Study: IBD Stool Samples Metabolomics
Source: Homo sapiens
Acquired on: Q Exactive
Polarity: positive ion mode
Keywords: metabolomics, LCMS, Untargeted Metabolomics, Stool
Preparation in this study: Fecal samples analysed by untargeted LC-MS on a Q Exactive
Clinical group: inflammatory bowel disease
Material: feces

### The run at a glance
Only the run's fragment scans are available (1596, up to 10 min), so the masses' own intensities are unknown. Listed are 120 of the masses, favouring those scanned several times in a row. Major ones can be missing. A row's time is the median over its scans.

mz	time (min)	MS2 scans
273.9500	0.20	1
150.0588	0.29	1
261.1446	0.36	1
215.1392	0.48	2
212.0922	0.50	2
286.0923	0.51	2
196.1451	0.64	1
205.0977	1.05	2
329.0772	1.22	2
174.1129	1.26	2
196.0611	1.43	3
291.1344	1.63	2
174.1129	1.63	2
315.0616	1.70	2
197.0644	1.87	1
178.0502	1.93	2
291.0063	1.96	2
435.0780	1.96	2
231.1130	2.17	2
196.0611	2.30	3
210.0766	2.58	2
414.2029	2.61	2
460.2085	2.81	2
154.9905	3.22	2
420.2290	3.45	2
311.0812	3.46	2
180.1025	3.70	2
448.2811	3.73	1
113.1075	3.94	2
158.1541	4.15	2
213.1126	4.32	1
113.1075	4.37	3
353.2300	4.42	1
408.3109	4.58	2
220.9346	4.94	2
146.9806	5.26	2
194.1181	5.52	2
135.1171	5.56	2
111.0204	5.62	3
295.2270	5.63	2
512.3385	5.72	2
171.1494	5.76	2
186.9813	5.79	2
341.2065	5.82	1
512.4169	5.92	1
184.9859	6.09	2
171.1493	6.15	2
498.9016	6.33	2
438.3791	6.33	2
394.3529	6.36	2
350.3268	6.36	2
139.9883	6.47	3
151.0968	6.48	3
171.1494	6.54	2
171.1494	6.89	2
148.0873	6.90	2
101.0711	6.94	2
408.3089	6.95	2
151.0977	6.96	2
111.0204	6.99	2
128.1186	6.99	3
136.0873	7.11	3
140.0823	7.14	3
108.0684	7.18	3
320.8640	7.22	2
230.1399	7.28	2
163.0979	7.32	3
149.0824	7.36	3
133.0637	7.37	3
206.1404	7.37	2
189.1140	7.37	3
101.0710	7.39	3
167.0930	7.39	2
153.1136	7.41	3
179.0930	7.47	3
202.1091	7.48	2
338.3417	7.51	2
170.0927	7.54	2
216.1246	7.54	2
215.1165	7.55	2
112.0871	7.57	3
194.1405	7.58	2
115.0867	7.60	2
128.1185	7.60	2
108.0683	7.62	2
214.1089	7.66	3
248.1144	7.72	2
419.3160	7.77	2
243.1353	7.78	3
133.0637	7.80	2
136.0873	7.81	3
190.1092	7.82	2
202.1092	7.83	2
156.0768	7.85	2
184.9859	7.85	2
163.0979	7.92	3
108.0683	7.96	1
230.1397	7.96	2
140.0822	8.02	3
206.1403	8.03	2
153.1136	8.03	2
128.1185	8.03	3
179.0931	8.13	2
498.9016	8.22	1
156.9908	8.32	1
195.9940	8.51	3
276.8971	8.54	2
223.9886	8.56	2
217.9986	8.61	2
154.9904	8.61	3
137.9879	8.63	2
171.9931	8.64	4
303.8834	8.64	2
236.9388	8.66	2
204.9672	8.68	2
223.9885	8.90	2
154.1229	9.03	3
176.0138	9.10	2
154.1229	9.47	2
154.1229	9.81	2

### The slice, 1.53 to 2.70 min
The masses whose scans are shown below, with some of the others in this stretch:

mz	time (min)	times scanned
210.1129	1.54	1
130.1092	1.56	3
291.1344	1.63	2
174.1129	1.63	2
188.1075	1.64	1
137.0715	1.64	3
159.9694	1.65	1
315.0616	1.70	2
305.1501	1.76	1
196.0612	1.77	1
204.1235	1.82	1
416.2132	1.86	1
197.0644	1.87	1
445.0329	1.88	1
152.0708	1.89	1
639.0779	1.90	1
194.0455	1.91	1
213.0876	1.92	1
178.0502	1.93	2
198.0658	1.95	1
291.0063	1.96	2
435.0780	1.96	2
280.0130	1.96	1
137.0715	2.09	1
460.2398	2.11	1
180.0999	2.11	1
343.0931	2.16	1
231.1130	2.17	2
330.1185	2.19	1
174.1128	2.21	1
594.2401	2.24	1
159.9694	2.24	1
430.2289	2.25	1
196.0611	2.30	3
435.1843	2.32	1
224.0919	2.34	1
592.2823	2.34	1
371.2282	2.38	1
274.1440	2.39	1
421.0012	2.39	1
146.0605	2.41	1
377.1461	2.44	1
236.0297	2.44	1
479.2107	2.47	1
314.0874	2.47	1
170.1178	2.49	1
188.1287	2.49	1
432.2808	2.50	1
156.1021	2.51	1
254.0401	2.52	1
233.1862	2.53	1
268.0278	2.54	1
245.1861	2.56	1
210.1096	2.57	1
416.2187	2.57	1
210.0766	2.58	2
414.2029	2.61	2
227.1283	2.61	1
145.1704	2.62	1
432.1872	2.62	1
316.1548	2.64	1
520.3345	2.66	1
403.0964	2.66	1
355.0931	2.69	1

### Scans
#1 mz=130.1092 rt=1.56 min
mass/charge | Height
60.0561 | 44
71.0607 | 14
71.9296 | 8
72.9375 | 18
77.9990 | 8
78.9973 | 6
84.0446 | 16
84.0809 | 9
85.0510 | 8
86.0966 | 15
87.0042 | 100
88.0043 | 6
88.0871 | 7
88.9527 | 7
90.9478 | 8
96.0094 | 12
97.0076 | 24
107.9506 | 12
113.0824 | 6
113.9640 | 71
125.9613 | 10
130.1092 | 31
Ion C4H12N5+, likely [M+H]+ of C4H11N5; structure open. Some main peaks are unassigned, so the spectrum may be mixed.

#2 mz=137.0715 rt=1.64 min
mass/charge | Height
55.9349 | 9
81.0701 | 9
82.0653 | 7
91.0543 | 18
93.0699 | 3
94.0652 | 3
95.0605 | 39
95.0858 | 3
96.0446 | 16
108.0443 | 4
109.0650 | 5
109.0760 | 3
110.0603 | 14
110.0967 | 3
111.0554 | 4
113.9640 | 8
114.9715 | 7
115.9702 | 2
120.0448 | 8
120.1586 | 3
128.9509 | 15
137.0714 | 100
The ion is C7H9N2O+. (p = 0.91).
Fragment ions: 137.0714 = C7H9N2O+ (precursor); 120.0448 = C7H6NO+ (loss of NH3); 111.0554 = C5H7N2O+ (loss of C2H2); 110.0603 = C6H8NO+ (loss of HCN); 109.0760 = C6H9N2+ (loss of CO); 108.0443 = C6H6NO+ (loss of CH3N); 96.0446 = C5H6NO+ (loss of C2H3N); 95.0605 = C5H7N2+ (loss of C2H2O); 94.0652 = C6H8N+ (loss of HNCO); 82.0653 = C5H8N+ (loss of C2HNO); 81.0701 = C6H9+ (loss of CN2O)

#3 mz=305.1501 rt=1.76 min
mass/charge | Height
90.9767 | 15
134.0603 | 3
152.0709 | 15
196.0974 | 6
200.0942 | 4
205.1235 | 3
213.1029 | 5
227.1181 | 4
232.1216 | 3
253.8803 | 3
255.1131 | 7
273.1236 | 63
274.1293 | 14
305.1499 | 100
Ion C16H21N2O4+, likely [M+H]+ of C16H20N2O4; structure open. (p = 0.75).
Fragment ions: 305.1499 = C16H21N2O4+ (precursor); 273.1236 = C15H17N2O3+ (loss of CH4O); 255.1131 = C15H15N2O2+; 227.1181 = C14H15N2O+ (loss of C2H6O3); 213.1029 = C13H13N2O+ (loss of C3H8O3); 205.1235 = C13H17O2+ (loss of C3H4N2O2); 196.0974 = C10H14NO3+ (loss of C6H7NO); 152.0709 = C8H10NO2+ (loss of C8H11NO2); 134.0603 = C8H8NO+ (loss of C8H13NO3)

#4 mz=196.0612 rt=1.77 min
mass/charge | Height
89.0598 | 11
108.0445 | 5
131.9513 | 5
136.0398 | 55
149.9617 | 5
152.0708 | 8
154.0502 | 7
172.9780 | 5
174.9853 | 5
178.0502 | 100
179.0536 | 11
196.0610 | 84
Level 3: C9H9NO4 | [M+H]+ | N-Acetyl Mesalazine or isomer | CC(=O)Nc1ccc(O)c(C(=O)O)c1.
Fragment ions: 196.0610 = C9H10NO4+ (precursor); 178.0502 = C9H8NO3+ (loss of H2O); 154.0502 = C7H8NO3+ (loss of C2H2O); 152.0708 = C8H10NO2+ (loss of CO2); 136.0398 = C7H6NO2+ (loss of C2H4O2); 108.0445 = C6H6NO+ (loss of C3H4O3)

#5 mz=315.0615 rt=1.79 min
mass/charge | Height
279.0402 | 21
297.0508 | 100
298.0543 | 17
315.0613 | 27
Ion C15H11N2O6+, likely [M+H]+ of C15H10N2O6; structure open. (p = 0.95).
Fragment ions: 315.0613 = C15H11N2O6+ (precursor); 297.0508 = C15H9N2O5+ (loss of H2O)

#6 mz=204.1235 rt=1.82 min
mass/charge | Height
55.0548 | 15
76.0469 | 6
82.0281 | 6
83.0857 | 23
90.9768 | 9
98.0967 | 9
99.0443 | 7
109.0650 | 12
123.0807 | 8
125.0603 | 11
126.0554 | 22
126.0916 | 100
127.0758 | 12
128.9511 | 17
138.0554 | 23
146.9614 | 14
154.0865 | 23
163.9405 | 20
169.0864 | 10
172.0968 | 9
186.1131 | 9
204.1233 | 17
The ion is C9H18NO4+. (p = 0.99).
Fragment ions: 204.1233 = C9H18NO4+ (precursor); 186.1131 = C9H16NO3+ (loss of H2O); 172.0968 = C8H14NO3+ (loss of CH4O); 169.0864 = C9H13O3+ (loss of H2O + NH3); 154.0865 = C8H12NO2+; 138.0554 = C7H8NO2+; 127.0758 = C7H11O2+ (loss of C2H7NO2); 126.0916 = C7H12NO+ (loss of C2H6O3); 126.0554 = C6H8NO2+; 125.0603 = C7H9O2+; 123.0807 = C8H11O+; 109.0650 = C7H9O+; 99.0443 = C5H7O2+ (loss of C4H11NO2); 98.0967 = C6H12N+ (loss of C3H6O4); 83.0857 = C6H11+ (loss of C3H7NO4); 82.0281 = C4H4NO+; 55.0548 = C4H7+ (loss of C5H11NO4)

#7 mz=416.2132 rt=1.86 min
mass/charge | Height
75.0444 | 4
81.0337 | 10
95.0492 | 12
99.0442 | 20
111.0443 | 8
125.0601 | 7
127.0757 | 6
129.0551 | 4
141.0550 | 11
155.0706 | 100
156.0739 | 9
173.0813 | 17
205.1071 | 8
Ion C16H34NO11+, likely [M+NH4]+ of C16H30O11; structure open. (p = 0.88).
Fragment ions: 205.1071 = C9H17O5+; 173.0813 = C8H13O4+; 155.0706 = C8H11O3+; 141.0550 = C7H9O3+; 129.0551 = C6H9O3+; 127.0757 = C7H11O2+; 125.0601 = C7H9O2+; 111.0443 = C6H7O2+; 99.0442 = C5H7O2+; 95.0492 = C6H7O+; 81.0337 = C5H5O+; 75.0444 = C3H7O2+

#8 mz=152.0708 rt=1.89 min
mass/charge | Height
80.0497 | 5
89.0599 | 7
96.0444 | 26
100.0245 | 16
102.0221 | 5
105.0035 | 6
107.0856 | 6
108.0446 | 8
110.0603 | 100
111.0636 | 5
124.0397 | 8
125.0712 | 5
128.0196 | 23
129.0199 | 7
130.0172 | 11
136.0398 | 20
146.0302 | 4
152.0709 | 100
Ion C8H10NO2+, likely [M+H]+ of C8H9NO2; structure open. (p = 0.92).
Fragment ions: 152.0709 = C8H10NO2+ (precursor); 136.0398 = C7H6NO2+ (loss of CH4); 124.0397 = C6H6NO2+ (loss of C2H4); 110.0603 = C6H8NO+ (loss of C2H2O); 108.0446 = C6H6NO+ (loss of C2H4O); 96.0444 = C5H6NO+ (loss of C3H4O); 80.0497 = C5H6N+ (loss of C3H4O2)
Candidates for C8H9NO2 [M+H]+, with the chance of each: 3-Acetamidophenol, CC(=O)Nc1cccc(O)c1 (0.10); Acetaminophen, CC(=O)Nc1ccc(O)cc1 (0.06); something else (0.84)

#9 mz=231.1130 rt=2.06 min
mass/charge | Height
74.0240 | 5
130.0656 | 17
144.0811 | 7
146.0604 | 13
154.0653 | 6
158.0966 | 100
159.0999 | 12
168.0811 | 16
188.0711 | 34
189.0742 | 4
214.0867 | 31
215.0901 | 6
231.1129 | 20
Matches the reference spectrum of Tetrahydroharman-3-carboxylic acid. Formula C13H14N2O2, ion [M+H]+, structure CC1NC(C(=O)O)Cc2c1[nH]c1ccccc21.
Fragment ions: 231.1129 = C13H15N2O2+ (precursor); 214.0867 = C13H12NO2+ (loss of NH3); 188.0711 = C11H10NO2+ (loss of C2H5N); 168.0811 = C12H10N+ (loss of CH5NO2); 158.0966 = C11H12N+ (loss of C2H3NO2); 154.0653 = C11H8N+ (loss of C2H7NO2); 146.0604 = C9H8NO+ (loss of C4H7NO); 144.0811 = C10H10N+ (loss of C3H5NO2); 130.0656 = C9H8N+ indolylmethyl (quinolinium); 74.0240 = C2H4NO2+ (loss of C11H11N)

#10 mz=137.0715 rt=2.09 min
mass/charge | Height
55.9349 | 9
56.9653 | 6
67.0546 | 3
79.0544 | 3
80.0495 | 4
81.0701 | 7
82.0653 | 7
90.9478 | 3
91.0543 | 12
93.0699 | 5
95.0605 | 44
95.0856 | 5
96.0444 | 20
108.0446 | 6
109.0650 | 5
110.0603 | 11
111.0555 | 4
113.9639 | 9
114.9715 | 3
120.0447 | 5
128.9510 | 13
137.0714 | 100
The ion is C7H9N2O+. (p = 0.91).
Fragment ions: 137.0714 = C7H9N2O+ (precursor); 120.0447 = C7H6NO+ (loss of NH3); 111.0555 = C5H7N2O+ (loss of C2H2); 110.0603 = C6H8NO+ (loss of HCN); 108.0446 = C6H6NO+ (loss of CH3N); 96.0444 = C5H6NO+ (loss of C2H3N); 95.0605 = C5H7N2+ (loss of C2H2O); 82.0653 = C5H8N+ (loss of C2HNO); 81.0701 = C6H9+ (loss of CN2O); 80.0495 = C5H6N+ (loss of C2H3NO); 79.0544 = C6H7+ (loss of CH2N2O); 67.0546 = C5H7+ (loss of C2H2N2O)

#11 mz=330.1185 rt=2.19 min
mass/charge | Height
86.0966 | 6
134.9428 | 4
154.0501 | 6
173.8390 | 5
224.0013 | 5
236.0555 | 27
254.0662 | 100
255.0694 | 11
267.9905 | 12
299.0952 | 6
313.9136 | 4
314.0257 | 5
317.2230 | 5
Best ion formula, uncertain: C14H20NO8+. This scan alone may not settle the call. (p = 0.79).
Fragment ions: 254.0662 = C11H12NO6+ (loss of C3H8O2); 236.0555 = C11H10NO5+; 154.0501 = C7H8NO3+ (loss of C7H12O5); 86.0966 = C5H12N+

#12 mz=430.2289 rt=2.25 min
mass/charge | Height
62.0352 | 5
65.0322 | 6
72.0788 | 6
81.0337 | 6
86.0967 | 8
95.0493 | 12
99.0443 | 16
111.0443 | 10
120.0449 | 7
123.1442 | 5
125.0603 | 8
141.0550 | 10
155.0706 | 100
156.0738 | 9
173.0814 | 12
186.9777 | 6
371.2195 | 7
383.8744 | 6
Ion C17H36NO11+, likely [M+NH4]+ of C17H32O11; structure open. (p = 0.90).
Fragment ions: 173.0814 = C8H13O4+; 155.0706 = C8H11O3+; 141.0550 = C7H9O3+; 125.0603 = C7H9O2+; 111.0443 = C6H7O2+; 99.0443 = C5H7O2+; 95.0493 = C6H7O+; 81.0337 = C5H5O+

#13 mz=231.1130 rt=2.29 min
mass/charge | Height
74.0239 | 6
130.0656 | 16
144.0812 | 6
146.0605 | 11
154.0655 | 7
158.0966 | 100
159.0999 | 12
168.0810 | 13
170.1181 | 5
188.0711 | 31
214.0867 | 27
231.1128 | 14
[M+H]+, C13H14N2O2, CC1NC(C(=O)O)Cc2c1[nH]c1ccccc21, Tetrahydroharman-3-carboxylic acid [level 2].
Fragment ions: 231.1128 = C13H15N2O2+ (precursor); 214.0867 = C13H12NO2+ (loss of NH3); 188.0711 = C11H10NO2+ (loss of C2H5N); 168.0810 = C12H10N+ (loss of CH5NO2); 158.0966 = C11H12N+ (loss of C2H3NO2); 154.0655 = C11H8N+ (loss of C2H7NO2); 146.0605 = C9H8NO+ (loss of C4H7NO); 144.0812 = C10H10N+ (loss of C3H5NO2); 130.0656 = C9H8N+ indolylmethyl (quinolinium); 74.0239 = C2H4NO2+ (loss of C11H11N)

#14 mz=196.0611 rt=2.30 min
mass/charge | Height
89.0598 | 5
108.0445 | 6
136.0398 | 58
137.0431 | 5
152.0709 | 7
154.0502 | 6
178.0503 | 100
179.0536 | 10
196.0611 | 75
The ion is C9H10NO4+. (p = 1.00).
Fragment ions: 196.0611 = C9H10NO4+ (precursor); 178.0503 = C9H8NO3+ (loss of H2O); 154.0502 = C7H8NO3+ (loss of C2H2O); 152.0709 = C8H10NO2+ (loss of CO2); 136.0398 = C7H6NO2+ (loss of C2H4O2); 108.0445 = C6H6NO+ (loss of C3H4O3)

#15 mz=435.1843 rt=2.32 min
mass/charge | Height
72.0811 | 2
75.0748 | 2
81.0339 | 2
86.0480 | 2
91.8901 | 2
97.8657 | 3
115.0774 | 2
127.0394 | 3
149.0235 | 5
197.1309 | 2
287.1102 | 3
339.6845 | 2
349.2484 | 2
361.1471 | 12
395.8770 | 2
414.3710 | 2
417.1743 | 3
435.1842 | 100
Comes out with scan 12, and together they fit one molecule, C17H32O11, as [M+NH4]+ there and [M+Na]+ here. So this ion is probably C17H32NaO11+.
Fragment ions: 435.1842 = C17H32NaO11+ (precursor); 417.1743 = C17H30NaO10+ (loss of H2O); 361.1471 = C14H26NaO9+ (loss of C3H6O2); 287.1102 = C11H20NaO7+ (loss of C6H12O4); 149.0235 = C8H5O3+; 127.0394 = C6H7O3+; 81.0339 = C5H5O+

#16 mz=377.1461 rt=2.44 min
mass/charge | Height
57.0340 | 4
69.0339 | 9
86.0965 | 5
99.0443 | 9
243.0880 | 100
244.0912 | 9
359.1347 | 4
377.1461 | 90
Tentative: Riboflavin (C17H20N4O6, [M+H]+), C(O)C(O)C(O)C(O)Cn1c2nc(=O)nc(O)c-2nc2cc(C)c(C)cc21, or a close isomer.
Fragment ions: 377.1461 = C17H21N4O6+ (precursor); 359.1347 = C17H19N4O5+ (loss of H2O); 243.0880 = C12H11N4O2+ (loss of C5H10O4); 99.0443 = C5H7O2+; 69.0339 = C4H5O+; 57.0340 = C3H5O+

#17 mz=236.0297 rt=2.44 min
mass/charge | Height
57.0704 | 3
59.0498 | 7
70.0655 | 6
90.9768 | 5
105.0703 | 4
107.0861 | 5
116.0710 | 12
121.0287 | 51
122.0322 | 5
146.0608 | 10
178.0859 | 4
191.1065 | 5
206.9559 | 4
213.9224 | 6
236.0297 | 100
Not annotated.

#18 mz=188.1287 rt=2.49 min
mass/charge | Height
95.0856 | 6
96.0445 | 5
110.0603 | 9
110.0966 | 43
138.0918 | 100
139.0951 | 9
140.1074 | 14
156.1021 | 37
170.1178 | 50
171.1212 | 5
The ion is C9H18NO3+. (p = 1.00).
Fragment ions: 170.1178 = C9H16NO2+ (loss of H2O); 156.1021 = C8H14NO2+ (loss of CH4O); 140.1074 = C8H14NO+ (loss of CH4O2); 138.0918 = C8H12NO+; 110.0966 = C7H12N+ (loss of C2H6O3); 110.0603 = C6H8NO+; 96.0445 = C5H6NO+; 95.0856 = C7H11+ (loss of C2H7NO3)

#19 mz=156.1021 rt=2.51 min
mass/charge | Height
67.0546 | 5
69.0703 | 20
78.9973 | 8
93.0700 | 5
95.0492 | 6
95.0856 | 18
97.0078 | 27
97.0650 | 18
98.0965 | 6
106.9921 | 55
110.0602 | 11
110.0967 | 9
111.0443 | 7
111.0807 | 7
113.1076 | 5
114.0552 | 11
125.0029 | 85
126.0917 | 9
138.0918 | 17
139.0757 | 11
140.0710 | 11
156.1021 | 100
Ion C8H14NO2+, likely [M+H]+ of C8H13NO2; structure open.

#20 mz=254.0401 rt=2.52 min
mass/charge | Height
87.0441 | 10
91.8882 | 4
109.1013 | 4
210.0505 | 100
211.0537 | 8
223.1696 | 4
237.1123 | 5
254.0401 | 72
Losses from the precursor: CO2 to 210.0505.

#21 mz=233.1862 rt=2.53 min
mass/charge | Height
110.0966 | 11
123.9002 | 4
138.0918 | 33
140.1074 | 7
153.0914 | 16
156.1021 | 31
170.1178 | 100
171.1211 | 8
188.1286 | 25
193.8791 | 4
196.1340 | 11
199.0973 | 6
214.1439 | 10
Ion C11H25N2O3+, likely [M+NH4]+ of C11H21NO3; structure open. (p = 0.79).
Fragment ions: 188.1286 = C9H18NO3+ (loss of C2H7N); 170.1178 = C9H16NO2+; 156.1021 = C8H14NO2+; 140.1074 = C8H14NO+; 138.0918 = C8H12NO+; 110.0966 = C7H12N+

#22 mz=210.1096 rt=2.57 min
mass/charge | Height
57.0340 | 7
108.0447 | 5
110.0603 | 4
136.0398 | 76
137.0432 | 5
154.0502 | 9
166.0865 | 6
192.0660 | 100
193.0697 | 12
Best ion formula, uncertain: C9H17NNaO3+. Another ion of the same compound would help confirm this. Some main peaks are unassigned, so the spectrum may be mixed.

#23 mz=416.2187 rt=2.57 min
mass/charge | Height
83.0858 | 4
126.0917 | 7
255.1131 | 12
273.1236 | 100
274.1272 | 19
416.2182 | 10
Best ion formula, uncertain: C22H30N3O5+. (p = 0.62).
Fragment ions: 416.2182 = C22H30N3O5+ (precursor); 273.1236 = C15H17N2O3+ (loss of C7H13NO2); 255.1131 = C15H15N2O2+ (loss of C7H15NO3); 126.0917 = C7H12NO+; 83.0858 = C6H11+

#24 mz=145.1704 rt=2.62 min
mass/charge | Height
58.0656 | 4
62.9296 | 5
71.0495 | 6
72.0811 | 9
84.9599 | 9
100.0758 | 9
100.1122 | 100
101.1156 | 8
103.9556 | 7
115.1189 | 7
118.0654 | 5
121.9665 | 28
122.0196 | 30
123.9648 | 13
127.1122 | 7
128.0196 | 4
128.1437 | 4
Ion C8H21N2+, likely [M+H]+ of C8H20N2; structure open. (p = 0.91).
Fragment ions: 128.1437 = C8H18N+ (loss of NH3); 100.1122 = C6H14N+ (loss of C2H7N); 72.0811 = C4H10N+ (loss of C4H11N); 58.0656 = C3H8N+ (loss of C5H13N)
Candidates for C8H20N2 [M+H]+, with the chance of each: N,N'-diethylbutane-1,4-diamine, CCNCCCCNCC (0.32); something else (0.68)

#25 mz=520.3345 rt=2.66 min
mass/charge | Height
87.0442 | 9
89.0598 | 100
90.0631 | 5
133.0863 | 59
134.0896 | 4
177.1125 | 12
Neutral formula C22H46O12 ([M+NH4]+); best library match undecaethylene glycol, SMILES C(COCCOCCOCCOCCOCCO)OCCOCCOCCOCCOCCO.
Fragment ions: 177.1125 = C8H17O4+ (piece *CCOCCOCCOCCO); 133.0863 = C6H13O3+ (piece *CCOCCOCCO); 89.0598 = C4H9O2+ (piece *CCOCCO); 87.0442 = C4H7O2+

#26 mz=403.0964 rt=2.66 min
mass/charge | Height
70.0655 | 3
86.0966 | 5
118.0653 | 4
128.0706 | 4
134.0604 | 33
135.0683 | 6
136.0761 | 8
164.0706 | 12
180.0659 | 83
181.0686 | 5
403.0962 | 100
Formula candidates: C19H19N2O6S+, score 0.82. The first would be C19H18N2O6S as [M+H]+. Assuming C19H19N2O6S+: assigned ions: 180.0659 C9H10NO3+, 164.0706 C9H10NO2+, 136.0761 C8H10NO+, 134.0604 C8H8NO+, 128.0706 C6H10NO2+, 118.0653 C8H8N+, 86.0966 C5H12N+, 70.0655 C4H8N+.

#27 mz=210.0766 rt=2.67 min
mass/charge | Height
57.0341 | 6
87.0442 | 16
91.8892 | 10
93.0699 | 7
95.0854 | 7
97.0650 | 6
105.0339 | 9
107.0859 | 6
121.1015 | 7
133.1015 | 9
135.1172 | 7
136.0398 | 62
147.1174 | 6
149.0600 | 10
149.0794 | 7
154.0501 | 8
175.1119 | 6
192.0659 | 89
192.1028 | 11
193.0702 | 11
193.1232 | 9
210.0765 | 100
Ion C10H12NO4+, likely [M+H]+ of C10H11NO4; structure open. (p = 0.81).
Fragment ions: 210.0765 = C10H12NO4+ (precursor); 192.0659 = C10H10NO3+ (loss of H2O); 154.0501 = C7H8NO3+ (loss of C3H4O); 149.0600 = C9H9O2+ (loss of CH3NO2); 136.0398 = C7H6NO2+ (loss of C3H6O2); 107.0859 = C8H11+ (loss of C2HNO4); 105.0339 = C7H5O+ (loss of C3H7NO3); 97.0650 = C6H9O+ (loss of C4H3NO3); 95.0854 = C7H11+ (loss of C3HNO4); 93.0699 = C7H9+ (loss of C3H3NO4); 87.0442 = C4H7O2+ (loss of C6H5NO2); 57.0341 = C3H5O+ (loss of C7H7NO3)
Candidates for C10H11NO4 [M+H]+, with the chance of each: 2-hydroxy-5-(propanoylamino)benzoic acid, CCC(=O)Nc1ccc(O)c(C(=O)O)c1 (0.21); 2-hydroxy-3-(propanoylamino)benzoic acid, CCC(=O)Nc1cccc(C(=O)O)c1O (0.04); something else (0.75)

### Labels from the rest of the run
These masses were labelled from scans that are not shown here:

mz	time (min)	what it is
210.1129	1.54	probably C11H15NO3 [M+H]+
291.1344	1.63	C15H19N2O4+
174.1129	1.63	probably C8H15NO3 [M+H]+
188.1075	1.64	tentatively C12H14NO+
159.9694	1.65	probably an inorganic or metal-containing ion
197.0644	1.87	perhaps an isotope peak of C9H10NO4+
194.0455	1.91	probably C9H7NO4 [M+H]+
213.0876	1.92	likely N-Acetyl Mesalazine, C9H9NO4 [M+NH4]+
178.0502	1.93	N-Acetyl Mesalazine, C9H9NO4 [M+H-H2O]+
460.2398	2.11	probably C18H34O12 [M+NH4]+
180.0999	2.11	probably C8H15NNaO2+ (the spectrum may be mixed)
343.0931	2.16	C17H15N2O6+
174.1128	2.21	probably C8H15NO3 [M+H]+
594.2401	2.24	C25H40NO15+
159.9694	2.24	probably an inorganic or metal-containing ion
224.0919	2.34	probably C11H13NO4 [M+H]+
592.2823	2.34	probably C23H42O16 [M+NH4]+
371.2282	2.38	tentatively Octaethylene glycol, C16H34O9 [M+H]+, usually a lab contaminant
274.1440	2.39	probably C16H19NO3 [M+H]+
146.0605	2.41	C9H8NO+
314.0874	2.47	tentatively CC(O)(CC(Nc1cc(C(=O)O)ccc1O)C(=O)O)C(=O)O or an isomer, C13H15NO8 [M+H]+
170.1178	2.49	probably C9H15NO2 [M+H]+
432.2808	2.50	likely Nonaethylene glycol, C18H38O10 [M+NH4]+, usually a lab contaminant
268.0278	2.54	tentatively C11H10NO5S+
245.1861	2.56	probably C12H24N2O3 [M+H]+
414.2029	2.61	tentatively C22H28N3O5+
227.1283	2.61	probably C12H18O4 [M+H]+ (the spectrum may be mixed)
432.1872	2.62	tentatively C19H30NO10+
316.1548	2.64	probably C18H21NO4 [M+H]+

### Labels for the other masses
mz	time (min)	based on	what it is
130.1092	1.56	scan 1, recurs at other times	probably C4H11N5 [M+H]+ (the spectrum may be mixed) (perhaps background, or a peak's tail)
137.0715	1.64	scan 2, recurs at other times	C7H9N2O+ (perhaps background, or a peak's tail)
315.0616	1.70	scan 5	probably C15H10N2O6 [M+H]+
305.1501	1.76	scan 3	probably C16H20N2O4 [M+H]+
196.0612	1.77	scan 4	tentatively N-Acetyl Mesalazine or an isomer, C9H9NO4 [M+H]+
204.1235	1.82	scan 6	C9H18NO4+
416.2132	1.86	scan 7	probably C16H30O11 [M+NH4]+
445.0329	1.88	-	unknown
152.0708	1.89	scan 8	probably C8H9NO2 [M+H]+
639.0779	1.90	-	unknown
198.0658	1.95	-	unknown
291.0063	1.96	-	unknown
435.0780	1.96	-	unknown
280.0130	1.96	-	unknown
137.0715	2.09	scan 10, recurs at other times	C7H9N2O+ (perhaps background, or a peak's tail)
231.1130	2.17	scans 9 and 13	putatively Tetrahydroharman-3-carboxylic acid, C13H14N2O2 [M+H]+
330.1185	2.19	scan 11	tentatively C14H20NO8+
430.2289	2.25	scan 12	probably C17H32O11 [M+NH4]+
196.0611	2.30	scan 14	C9H10NO4+
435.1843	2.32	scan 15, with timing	probably [M+Na]+ of the molecule that gives 430.2289 (C17H32O11)
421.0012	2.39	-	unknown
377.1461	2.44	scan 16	tentatively Riboflavin or an isomer, C17H20N4O6 [M+H]+
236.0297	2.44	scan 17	unknown
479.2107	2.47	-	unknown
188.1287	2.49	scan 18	C9H18NO3+
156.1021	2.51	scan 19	probably C8H13NO2 [M+H]+
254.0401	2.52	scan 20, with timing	probably [M+2Na-H]+ of the molecule that gives 210.0766 (C10H11NO4)
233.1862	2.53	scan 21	probably C11H21NO3 [M+NH4]+
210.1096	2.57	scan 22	tentatively C9H17NNaO3+ (the spectrum may be mixed)
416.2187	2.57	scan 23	tentatively C22H30N3O5+
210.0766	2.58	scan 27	probably C10H11NO4 [M+H]+
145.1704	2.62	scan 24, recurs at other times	probably C8H20N2 [M+H]+ (perhaps background, or a peak's tail)
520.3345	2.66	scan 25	putatively undecaethylene glycol, C22H46O12 [M+NH4]+, usually a lab contaminant
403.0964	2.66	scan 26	unknown
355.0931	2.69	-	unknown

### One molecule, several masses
- At 2.25 min, 2 masses probably come from one molecule, C17H32O11: 430.2289 [M+NH4]+ and 435.1843 [M+Na]+.
- At 2.58 min, 2 masses probably come from one molecule, C10H11NO4: 210.0766 [M+H]+ and 254.0401 [M+2Na-H]+.